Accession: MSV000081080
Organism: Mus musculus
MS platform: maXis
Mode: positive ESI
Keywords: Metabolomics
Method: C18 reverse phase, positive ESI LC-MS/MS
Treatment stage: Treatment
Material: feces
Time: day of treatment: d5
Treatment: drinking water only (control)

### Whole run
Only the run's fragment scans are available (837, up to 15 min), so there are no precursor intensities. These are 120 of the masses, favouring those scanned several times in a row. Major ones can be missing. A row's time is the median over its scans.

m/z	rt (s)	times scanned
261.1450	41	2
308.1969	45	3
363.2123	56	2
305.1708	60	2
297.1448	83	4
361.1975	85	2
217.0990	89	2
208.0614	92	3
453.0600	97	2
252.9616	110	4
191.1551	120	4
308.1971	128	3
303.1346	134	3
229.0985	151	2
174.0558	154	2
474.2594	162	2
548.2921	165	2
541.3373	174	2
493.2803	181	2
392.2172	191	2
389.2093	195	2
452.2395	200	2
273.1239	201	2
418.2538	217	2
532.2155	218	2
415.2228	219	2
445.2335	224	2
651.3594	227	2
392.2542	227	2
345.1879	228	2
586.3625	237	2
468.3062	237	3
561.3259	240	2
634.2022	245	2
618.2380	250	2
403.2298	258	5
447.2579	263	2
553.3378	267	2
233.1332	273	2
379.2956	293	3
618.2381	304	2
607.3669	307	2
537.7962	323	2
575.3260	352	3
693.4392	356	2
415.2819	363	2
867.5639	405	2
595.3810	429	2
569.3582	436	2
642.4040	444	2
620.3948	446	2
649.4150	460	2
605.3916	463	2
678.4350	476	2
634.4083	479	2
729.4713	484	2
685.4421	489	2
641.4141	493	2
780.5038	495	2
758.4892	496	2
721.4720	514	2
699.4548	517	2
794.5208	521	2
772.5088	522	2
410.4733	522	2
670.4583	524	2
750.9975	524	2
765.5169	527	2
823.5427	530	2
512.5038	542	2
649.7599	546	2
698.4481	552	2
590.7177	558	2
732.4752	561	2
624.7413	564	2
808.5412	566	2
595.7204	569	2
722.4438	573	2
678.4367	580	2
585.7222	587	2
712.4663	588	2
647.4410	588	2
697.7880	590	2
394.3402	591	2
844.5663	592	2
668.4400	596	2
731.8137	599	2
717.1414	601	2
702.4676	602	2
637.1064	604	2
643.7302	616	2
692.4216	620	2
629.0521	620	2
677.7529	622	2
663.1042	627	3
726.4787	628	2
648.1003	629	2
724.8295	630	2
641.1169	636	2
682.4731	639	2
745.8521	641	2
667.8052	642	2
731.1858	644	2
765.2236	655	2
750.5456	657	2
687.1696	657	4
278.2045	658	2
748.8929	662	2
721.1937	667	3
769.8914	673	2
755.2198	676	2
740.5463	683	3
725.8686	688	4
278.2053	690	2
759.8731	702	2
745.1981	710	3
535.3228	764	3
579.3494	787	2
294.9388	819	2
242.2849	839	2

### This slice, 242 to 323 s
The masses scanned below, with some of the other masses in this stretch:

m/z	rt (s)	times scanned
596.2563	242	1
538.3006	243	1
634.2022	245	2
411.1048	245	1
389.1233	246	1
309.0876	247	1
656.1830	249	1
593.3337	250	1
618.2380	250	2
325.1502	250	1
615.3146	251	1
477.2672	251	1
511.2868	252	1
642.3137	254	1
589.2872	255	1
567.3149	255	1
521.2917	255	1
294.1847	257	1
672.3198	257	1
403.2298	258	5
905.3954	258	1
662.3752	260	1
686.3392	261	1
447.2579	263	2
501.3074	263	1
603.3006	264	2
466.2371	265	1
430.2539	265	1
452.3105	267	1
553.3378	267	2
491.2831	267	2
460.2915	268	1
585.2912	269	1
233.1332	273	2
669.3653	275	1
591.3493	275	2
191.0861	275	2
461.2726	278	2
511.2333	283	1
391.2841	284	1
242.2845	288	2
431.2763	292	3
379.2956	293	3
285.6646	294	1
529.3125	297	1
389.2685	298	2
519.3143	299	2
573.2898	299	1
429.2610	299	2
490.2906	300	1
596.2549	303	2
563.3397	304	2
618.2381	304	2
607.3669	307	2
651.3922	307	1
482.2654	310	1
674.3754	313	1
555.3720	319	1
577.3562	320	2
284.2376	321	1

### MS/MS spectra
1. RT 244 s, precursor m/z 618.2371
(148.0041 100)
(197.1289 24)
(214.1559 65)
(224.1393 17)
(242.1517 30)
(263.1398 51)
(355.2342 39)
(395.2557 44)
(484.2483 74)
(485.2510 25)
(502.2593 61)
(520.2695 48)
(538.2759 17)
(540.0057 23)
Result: Ion C26H45NNaO10S2+, likely [M+Na]+ of C26H45NO10S2; structure open. Likely class: Steroids and steroid derivatives.
Fragment ions:
- 214.1559 C13H21NNa+
- 242.1517 C14H21NNaO+
- 355.2342 C16H35O8+
- 520.2695 C26H43NNaO6S+ (H2O4S lost)
- 538.2759 C26H43NaO10+•
Structure candidates for C26H45NO10S2 [M+Na]+, most likely first:
- 3-Sulfocholyltaurine, CC(CCC(=O)NCCS(=O)(=O)O)C1CCC2C3C(O)CC4CC(OS(=O)(=O)O)CCC4(C)C3CC(O)C12C, p=0.26
- CC(CCC(=O)NCCS(=O)(=O)O)C1CCC2C3C(OS(=O)(=O)O)CC4CC(O)CCC4(C)C3CC(O)C12C, p=0.04
- something else, p=0.70

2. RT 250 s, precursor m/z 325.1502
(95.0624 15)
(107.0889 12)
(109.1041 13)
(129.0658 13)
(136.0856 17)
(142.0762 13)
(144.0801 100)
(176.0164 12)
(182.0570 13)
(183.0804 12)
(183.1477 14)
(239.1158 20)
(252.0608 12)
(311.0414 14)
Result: Low-mass fragments fit 129.0658 C5H9N2O2+.

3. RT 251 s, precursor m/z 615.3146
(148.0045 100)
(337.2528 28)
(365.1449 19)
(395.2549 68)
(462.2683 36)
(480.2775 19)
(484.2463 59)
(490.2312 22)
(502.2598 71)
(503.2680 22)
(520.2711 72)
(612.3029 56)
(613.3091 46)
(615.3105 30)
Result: The ion is C33H44N4NaO6+. Likely class: Tetrapyrroles and derivatives. This scan alone may not settle the call.
Fragment ions:
- 337.2528 C24H33O+
- 490.2312 C26H33N3NaO5+ (C7H11NO lost)
- 520.2711 C31H38NO6+ (C2H6N3Na lost)
- 615.3105 C33H44N4NaO6+ precursor

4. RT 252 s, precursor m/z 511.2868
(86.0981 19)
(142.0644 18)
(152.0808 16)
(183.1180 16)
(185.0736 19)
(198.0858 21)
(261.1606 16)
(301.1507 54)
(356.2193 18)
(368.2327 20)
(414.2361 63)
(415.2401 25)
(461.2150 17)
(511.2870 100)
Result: Ion formula probably C26H40N4NaO5+. This ion alone may not settle the call.
Fragment ions:
- 142.0644 C10H8N+
- 183.1180 C14H15+
- 198.0858 C6H13N3NaO3+
- 301.1507 C12H21N4O5+
- 414.2361 C21H33N3NaO4+ (C5H7NO lost)
- 511.2870 C26H40N4NaO5+ precursor

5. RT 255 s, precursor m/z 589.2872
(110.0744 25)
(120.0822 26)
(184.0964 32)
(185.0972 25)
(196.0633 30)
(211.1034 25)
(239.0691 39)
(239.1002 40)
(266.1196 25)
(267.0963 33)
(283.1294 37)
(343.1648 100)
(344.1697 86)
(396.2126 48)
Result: Unknown.

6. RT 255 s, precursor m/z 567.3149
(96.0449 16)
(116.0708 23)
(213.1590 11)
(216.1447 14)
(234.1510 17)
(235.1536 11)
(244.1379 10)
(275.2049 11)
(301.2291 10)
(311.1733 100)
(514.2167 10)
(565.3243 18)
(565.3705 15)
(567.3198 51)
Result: Low-mass fragments fit 116.0708 C5H10NO2+, 96.0449 C5H6NO+.

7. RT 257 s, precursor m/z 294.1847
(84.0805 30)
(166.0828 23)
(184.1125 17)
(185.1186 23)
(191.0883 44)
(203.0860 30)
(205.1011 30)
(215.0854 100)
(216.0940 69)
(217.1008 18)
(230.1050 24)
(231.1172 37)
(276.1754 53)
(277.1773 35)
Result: Ion C20H24NO+, likely [M+H]+ of C20H23NO; structure open. Much of the strong signal is not assigned to this ion.

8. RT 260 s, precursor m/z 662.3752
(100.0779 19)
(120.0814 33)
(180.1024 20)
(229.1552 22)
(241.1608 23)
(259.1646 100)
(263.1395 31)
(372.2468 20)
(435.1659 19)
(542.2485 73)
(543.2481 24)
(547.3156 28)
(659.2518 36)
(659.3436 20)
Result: Low-mass fragments fit 120.0814 C8H10N+. Possible markers: 120.0814 (phenylalanine immonium).

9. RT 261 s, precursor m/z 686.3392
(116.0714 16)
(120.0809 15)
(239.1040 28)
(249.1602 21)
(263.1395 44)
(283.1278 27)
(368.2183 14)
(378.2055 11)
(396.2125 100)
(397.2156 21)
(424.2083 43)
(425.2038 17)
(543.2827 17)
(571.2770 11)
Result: Low-mass fragments fit 120.0809 C8H10N+, 116.0714 C5H10NO2+. Possible markers: 120.0809 (phenylalanine immonium).

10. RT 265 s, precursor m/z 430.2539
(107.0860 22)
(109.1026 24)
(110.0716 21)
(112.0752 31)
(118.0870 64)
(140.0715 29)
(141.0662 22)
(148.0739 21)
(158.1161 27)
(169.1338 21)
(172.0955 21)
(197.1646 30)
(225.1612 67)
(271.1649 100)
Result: Low-mass fragments fit 141.0662 C6H9N2O2+, 140.0715 C7H10NO2+, 118.0870 C5H12NO2+, 107.0860 C8H11+.

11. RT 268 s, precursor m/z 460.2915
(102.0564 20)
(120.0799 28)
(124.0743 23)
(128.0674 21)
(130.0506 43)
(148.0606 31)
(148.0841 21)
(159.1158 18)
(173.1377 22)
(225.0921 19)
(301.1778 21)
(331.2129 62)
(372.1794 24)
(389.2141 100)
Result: Ion formula probably C23H42NO8+. This scan alone may not settle the call.

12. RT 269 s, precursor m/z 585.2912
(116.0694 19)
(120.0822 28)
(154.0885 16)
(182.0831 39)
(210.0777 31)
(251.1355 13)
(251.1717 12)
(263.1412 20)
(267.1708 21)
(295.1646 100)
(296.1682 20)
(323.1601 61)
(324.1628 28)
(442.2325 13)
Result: Ion C30H41N4O8+, likely [M+H]+ of C30H40N4O8; structure open. This scan alone may not settle the call.
Fragment ions:
- 182.0831 C12H10N2+•
- 210.0777 C10H12NO4+
- 251.1355 C8H19N4O5+
- 251.1717 C9H23N4O4+
- 263.1412 C17H17N3+•
- 267.1708 C14H23N2O3+
- 295.1646 C15H23N2O4+
- 323.1601 C16H23N2O5+
- 442.2325 C24H32N3O5+ (C6H9NO3 lost)

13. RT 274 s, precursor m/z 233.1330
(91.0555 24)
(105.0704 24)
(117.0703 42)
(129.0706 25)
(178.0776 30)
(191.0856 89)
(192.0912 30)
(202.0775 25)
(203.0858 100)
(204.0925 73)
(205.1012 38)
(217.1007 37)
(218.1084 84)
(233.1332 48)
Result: The ion is C18H17+. Likely class: Dibenzocycloheptenes.
Fragment ions:
- 105.0704 C8H9+ (C10H8 lost)
- 117.0703 C9H9+ (C9H8 lost)
- 129.0706 C10H9+ (C8H8 lost)
- 178.0776 C14H10+•
- 191.0856 C15H11+ (C3H6 lost)
- 203.0858 C16H11+ (C2H6 lost)
- 204.0925 C16H12+•
- 205.1012 C16H13+ (C2H4 lost)
- 217.1007 C17H13+ (CH4 lost)
- 218.1084 C17H14+•
- 233.1332 C18H17+ precursor

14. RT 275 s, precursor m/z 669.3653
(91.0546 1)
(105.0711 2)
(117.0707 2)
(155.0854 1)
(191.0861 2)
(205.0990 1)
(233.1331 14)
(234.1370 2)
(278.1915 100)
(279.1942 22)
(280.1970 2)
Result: The ion is C42H50N2NaO4+.
Fragment ions:
- 233.1331 C18H17+
- 278.1915 C20H24N+
Structure candidates for C21H25NO2 [2M+Na]+, most likely first:
- CN(C)CCCC1(OC=O)c2ccccc2CCc2ccccc21 (in silico), p=0.15
- something else, p=0.85

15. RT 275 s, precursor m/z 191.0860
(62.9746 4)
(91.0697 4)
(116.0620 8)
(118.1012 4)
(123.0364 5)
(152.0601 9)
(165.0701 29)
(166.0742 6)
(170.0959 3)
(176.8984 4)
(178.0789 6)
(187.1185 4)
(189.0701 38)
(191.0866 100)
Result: Ion formula probably C15H11+.

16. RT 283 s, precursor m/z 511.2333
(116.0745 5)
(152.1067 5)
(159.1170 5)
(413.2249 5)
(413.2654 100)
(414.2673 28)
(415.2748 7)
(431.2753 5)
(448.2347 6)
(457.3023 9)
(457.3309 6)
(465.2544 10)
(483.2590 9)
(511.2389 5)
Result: [M+Na]+ of C24H40O8S; a weak lead is Cholic acid 3-sulfate, CC(CCC(=O)O)C1CCC2C3C(O)CC4CC(OS(=O)(=O)O)CCC4(C)C3CC(O)C12C or something close to it.
Fragment ions:
- 159.1170 C12H15+
- 413.2654 C24H38NaO4+ (H2O4S lost)
- 431.2753 C24H40NaO5+ (SO3 lost)
- 511.2389 C24H40NaO8S+ precursor
Structure candidates for C24H40O8S [M+Na]+, most likely first:
- Cholic acid 3-sulfate, CC(CCC(=O)O)C1CCC2C3C(O)CC4CC(OS(=O)(=O)O)CCC4(C)C3CC(O)C12C, p=0.13
- something else, p=0.87

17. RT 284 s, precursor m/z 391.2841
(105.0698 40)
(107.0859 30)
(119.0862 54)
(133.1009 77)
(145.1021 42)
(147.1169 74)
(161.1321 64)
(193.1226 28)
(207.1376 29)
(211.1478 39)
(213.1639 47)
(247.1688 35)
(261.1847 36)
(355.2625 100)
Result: Ion C24H39O4+, likely [M+H]+ of C24H38O4; structure open. Likely class: Steroids and steroid derivatives.
Fragment ions:
- 105.0698 C8H9+
- 107.0859 C8H11+
- 119.0862 C9H11+
- 133.1009 C10H13+
- 145.1021 C11H13+
- 147.1169 C11H15+
- 161.1321 C12H17+
- 193.1226 C12H17O2+ (C12H22O2 lost)
- 207.1376 C13H19O2+ (C11H20O2 lost)
- 211.1478 C16H19+
- 213.1639 C16H21+ (C8H18O4 lost)
- 247.1688 C16H23O2+ (C8H16O2 lost)
- 261.1847 C17H25O2+ (C7H14O2 lost)
- 355.2625 C24H35O2+ (2 H2O lost)
Structure candidates, most likely first:
- CC(CCC(=O)O)C1CCC2C3CC(=O)C4CC(O)CCC4(C)C3CCC12C as [M+H]+, p=0.16
- 3beta,7beta-Dihydroxychol-5-en-24-oic Acid, CC(CCC(=O)O)C1CCC2C3C(O)C=C4CC(O)CCC4(C)C3CCC12C as [M+H]+, p=0.06
- Muricholic acid, CC(CCC(=O)O)C1CCC2C3C(O)C(O)C4CC(O)CCC4(C)C3CCC12C as [M+H-H2O]+, p=0.04
- 12alpha-hydroxy-3-oxo-5beta-cholan-24-oate, CC(CCC(=O)O)C1CCC2C3CCC4CC(=O)CCC4(C)C3CC(O)C12C as [M+H]+, p=0.04
- something else, p=0.70

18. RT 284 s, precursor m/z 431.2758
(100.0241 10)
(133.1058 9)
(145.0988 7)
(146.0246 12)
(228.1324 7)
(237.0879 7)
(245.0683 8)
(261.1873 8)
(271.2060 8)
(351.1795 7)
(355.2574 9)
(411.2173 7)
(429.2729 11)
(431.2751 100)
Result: Ion formula probably C24H40NaO5+. This scan alone may not settle the call.

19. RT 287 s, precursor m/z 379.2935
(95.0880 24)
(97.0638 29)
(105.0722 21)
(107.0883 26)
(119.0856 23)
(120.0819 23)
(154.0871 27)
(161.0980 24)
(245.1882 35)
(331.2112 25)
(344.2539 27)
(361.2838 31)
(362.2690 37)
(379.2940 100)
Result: Ion formula probably C22H39N2O3+. This scan alone may not settle the call.

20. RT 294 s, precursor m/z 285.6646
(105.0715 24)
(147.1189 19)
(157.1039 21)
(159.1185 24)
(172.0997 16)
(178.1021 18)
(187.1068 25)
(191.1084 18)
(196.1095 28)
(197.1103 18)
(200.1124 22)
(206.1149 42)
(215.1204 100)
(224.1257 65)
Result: No annotation.

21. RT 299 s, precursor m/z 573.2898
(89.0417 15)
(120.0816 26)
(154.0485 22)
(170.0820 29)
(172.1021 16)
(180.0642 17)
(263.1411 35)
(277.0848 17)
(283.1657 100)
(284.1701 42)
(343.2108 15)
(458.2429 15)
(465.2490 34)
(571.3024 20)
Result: Low-mass fragments fit 170.0820 C8H12NO3+, 120.0816 C8H10N+. Possible markers: 120.0816 (phenylalanine immonium).

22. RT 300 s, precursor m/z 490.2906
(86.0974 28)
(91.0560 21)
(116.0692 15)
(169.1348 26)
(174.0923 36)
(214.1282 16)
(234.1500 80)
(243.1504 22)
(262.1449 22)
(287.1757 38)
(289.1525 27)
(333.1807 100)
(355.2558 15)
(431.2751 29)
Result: Ion formula probably C26H40N3O6+.
Fragment ions:
- 86.0974 C5H12N+
- 169.1348 C9H17N2O+
- 174.0923 C11H12NO+
- 234.1500 C14H20NO2+
- 243.1504 C15H19N2O+
- 262.1449 C15H20NO3+
- 287.1757 C17H23N2O2+
- 333.1807 C18H25N2O4+ (C8H15NO2 lost)

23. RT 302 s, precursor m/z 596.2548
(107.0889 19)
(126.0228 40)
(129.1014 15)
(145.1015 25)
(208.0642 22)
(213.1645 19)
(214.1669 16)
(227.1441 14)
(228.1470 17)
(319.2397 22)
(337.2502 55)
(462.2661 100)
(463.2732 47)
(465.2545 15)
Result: Ion C26H46NO10S2+, likely [M+H]+ of C26H45NO10S2; structure open.
Fragment ions:
- 126.0228 C2H8NO3S+
- 145.1015 C11H13+
- 208.0642 C7H14NO4S+
- 213.1645 C16H21+
- 227.1441 C16H19O+
- 463.2732 C23H43O7S+ (C3H3NO3S lost)
Structure candidates for C26H45NO10S2 [M+H]+, most likely first:
- 3-Sulfocholyltaurine, CC(CCC(=O)NCCS(=O)(=O)O)C1CCC2C3C(O)CC4CC(OS(=O)(=O)O)CCC4(C)C3CC(O)C12C, p=0.31
- CC(CCC(=O)NCCS(=O)(=O)O)C1CCC2C3C(OS(=O)(=O)O)CC4CC(O)CCC4(C)C3CC(O)C12C, p=0.10
- CC(CCC(=O)NCCS(=O)(=O)O)C1CCC2C3C(OS(=O)(=O)O)C(O)C4CC(O)CCC4(C)C3CCC12C, p=0.06
- something else, p=0.53

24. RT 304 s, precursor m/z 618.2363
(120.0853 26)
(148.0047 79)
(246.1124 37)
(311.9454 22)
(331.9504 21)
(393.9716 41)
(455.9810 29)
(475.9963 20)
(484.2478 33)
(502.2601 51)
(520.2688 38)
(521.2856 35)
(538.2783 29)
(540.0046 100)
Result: Elutes with scan 23, and the two masses fit one molecule, C26H45NO10S2, as [M+H]+ there and [M+Na]+ here. The ion is then C26H45NNaO10S2+.

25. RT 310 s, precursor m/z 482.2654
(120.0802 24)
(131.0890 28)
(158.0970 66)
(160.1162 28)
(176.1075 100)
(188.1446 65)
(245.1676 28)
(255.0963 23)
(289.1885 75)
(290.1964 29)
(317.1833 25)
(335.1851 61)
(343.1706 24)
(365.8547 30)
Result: Low-mass fragments fit 158.0970 C11H12N+, 120.0802 C8H10N+. Possible markers: 120.0802 (phenylalanine immonium).

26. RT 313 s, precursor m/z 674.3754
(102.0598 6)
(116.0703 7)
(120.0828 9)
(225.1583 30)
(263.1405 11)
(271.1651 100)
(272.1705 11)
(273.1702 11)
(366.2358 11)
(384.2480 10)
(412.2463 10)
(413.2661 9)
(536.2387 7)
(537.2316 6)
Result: Ion formula probably C34H52N5O9+.
Fragment ions:
- 116.0703 C5H10NO2+
- 225.1583 C10H19N5O+•
- 263.1405 C14H19N2O3+
- 271.1651 C13H23N2O4+
- 366.2358 C14H32N5O6+
- 413.2661 C21H37N2O6+
- 536.2387 C24H34N5O9+ (C10H18 lost)

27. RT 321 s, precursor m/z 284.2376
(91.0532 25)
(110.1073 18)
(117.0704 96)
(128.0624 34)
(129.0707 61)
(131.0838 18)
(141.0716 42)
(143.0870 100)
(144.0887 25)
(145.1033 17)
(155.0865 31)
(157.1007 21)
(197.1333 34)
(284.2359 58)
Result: The ion is C20H30N+. This scan alone may not settle the call.

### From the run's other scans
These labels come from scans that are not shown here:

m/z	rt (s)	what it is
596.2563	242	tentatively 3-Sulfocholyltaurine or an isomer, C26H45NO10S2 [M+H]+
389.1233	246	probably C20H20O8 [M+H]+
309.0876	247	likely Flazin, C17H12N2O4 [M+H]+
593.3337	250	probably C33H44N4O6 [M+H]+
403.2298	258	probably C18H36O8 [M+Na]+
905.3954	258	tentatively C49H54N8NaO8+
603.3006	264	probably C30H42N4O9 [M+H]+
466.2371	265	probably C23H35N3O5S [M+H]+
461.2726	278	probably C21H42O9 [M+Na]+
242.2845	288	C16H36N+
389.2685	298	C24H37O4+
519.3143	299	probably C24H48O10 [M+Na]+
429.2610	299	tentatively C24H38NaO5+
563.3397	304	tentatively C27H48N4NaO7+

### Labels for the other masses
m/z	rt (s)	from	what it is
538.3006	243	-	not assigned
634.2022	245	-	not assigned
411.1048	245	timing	probably [M+Na]+ of the molecule that gives 389.1233 (C20H20O8)
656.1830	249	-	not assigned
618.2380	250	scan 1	probably C26H45NO10S2 [M+Na]+
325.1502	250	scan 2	not assigned
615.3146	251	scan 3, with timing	probably [M+Na]+ of the molecule that gives 593.3337 (C33H44N4O6)
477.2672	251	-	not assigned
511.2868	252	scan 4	tentatively C26H40N4NaO5+
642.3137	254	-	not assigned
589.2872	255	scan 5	not assigned
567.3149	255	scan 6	not assigned
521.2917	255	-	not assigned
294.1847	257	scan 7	probably C20H23NO [M+H]+ (the spectrum may be mixed)
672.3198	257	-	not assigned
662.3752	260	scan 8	not assigned
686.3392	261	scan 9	not assigned
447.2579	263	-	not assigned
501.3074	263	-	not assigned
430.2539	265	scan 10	not assigned
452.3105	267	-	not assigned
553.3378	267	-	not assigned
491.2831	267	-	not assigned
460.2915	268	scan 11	tentatively C23H42NO8+
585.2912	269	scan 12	probably C30H40N4O8 [M+H]+
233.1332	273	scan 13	C18H17+
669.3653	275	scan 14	C42H50N2NaO4+
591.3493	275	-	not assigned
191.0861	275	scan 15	tentatively C15H11+
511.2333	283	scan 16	tentatively Cholic acid 3-sulfate or an isomer, C24H40O8S [M+Na]+
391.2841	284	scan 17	probably C24H38O4 [M+H]+
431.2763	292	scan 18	tentatively C24H40NaO5+
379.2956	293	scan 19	tentatively C22H39N2O3+
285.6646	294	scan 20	not assigned
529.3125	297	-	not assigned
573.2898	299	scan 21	not assigned
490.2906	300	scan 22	tentatively C26H40N3O6+
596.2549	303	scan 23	probably C26H45NO10S2 [M+H]+
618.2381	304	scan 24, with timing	probably [M+Na]+ of the molecule that gives 596.2549 (C26H45NO10S2)
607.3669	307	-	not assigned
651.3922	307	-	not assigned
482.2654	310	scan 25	not assigned
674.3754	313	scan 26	tentatively C34H52N5O9+
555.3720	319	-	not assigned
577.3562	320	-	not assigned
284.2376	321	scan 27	probably C20H30N+

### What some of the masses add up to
- At 246 s, 2 masses probably come from one molecule, C20H20O8: 389.1233 [M+H]+ and 411.1048 [M+Na]+.
- At 250 s, 2 masses probably come from one molecule, C33H44N4O6: 593.3337 [M+H]+ and 615.3146 [M+Na]+.
- At 303 s, 2 masses probably come from one molecule, C26H45NO10S2: 596.2549 [M+H]+ and 618.2381 [M+Na]+.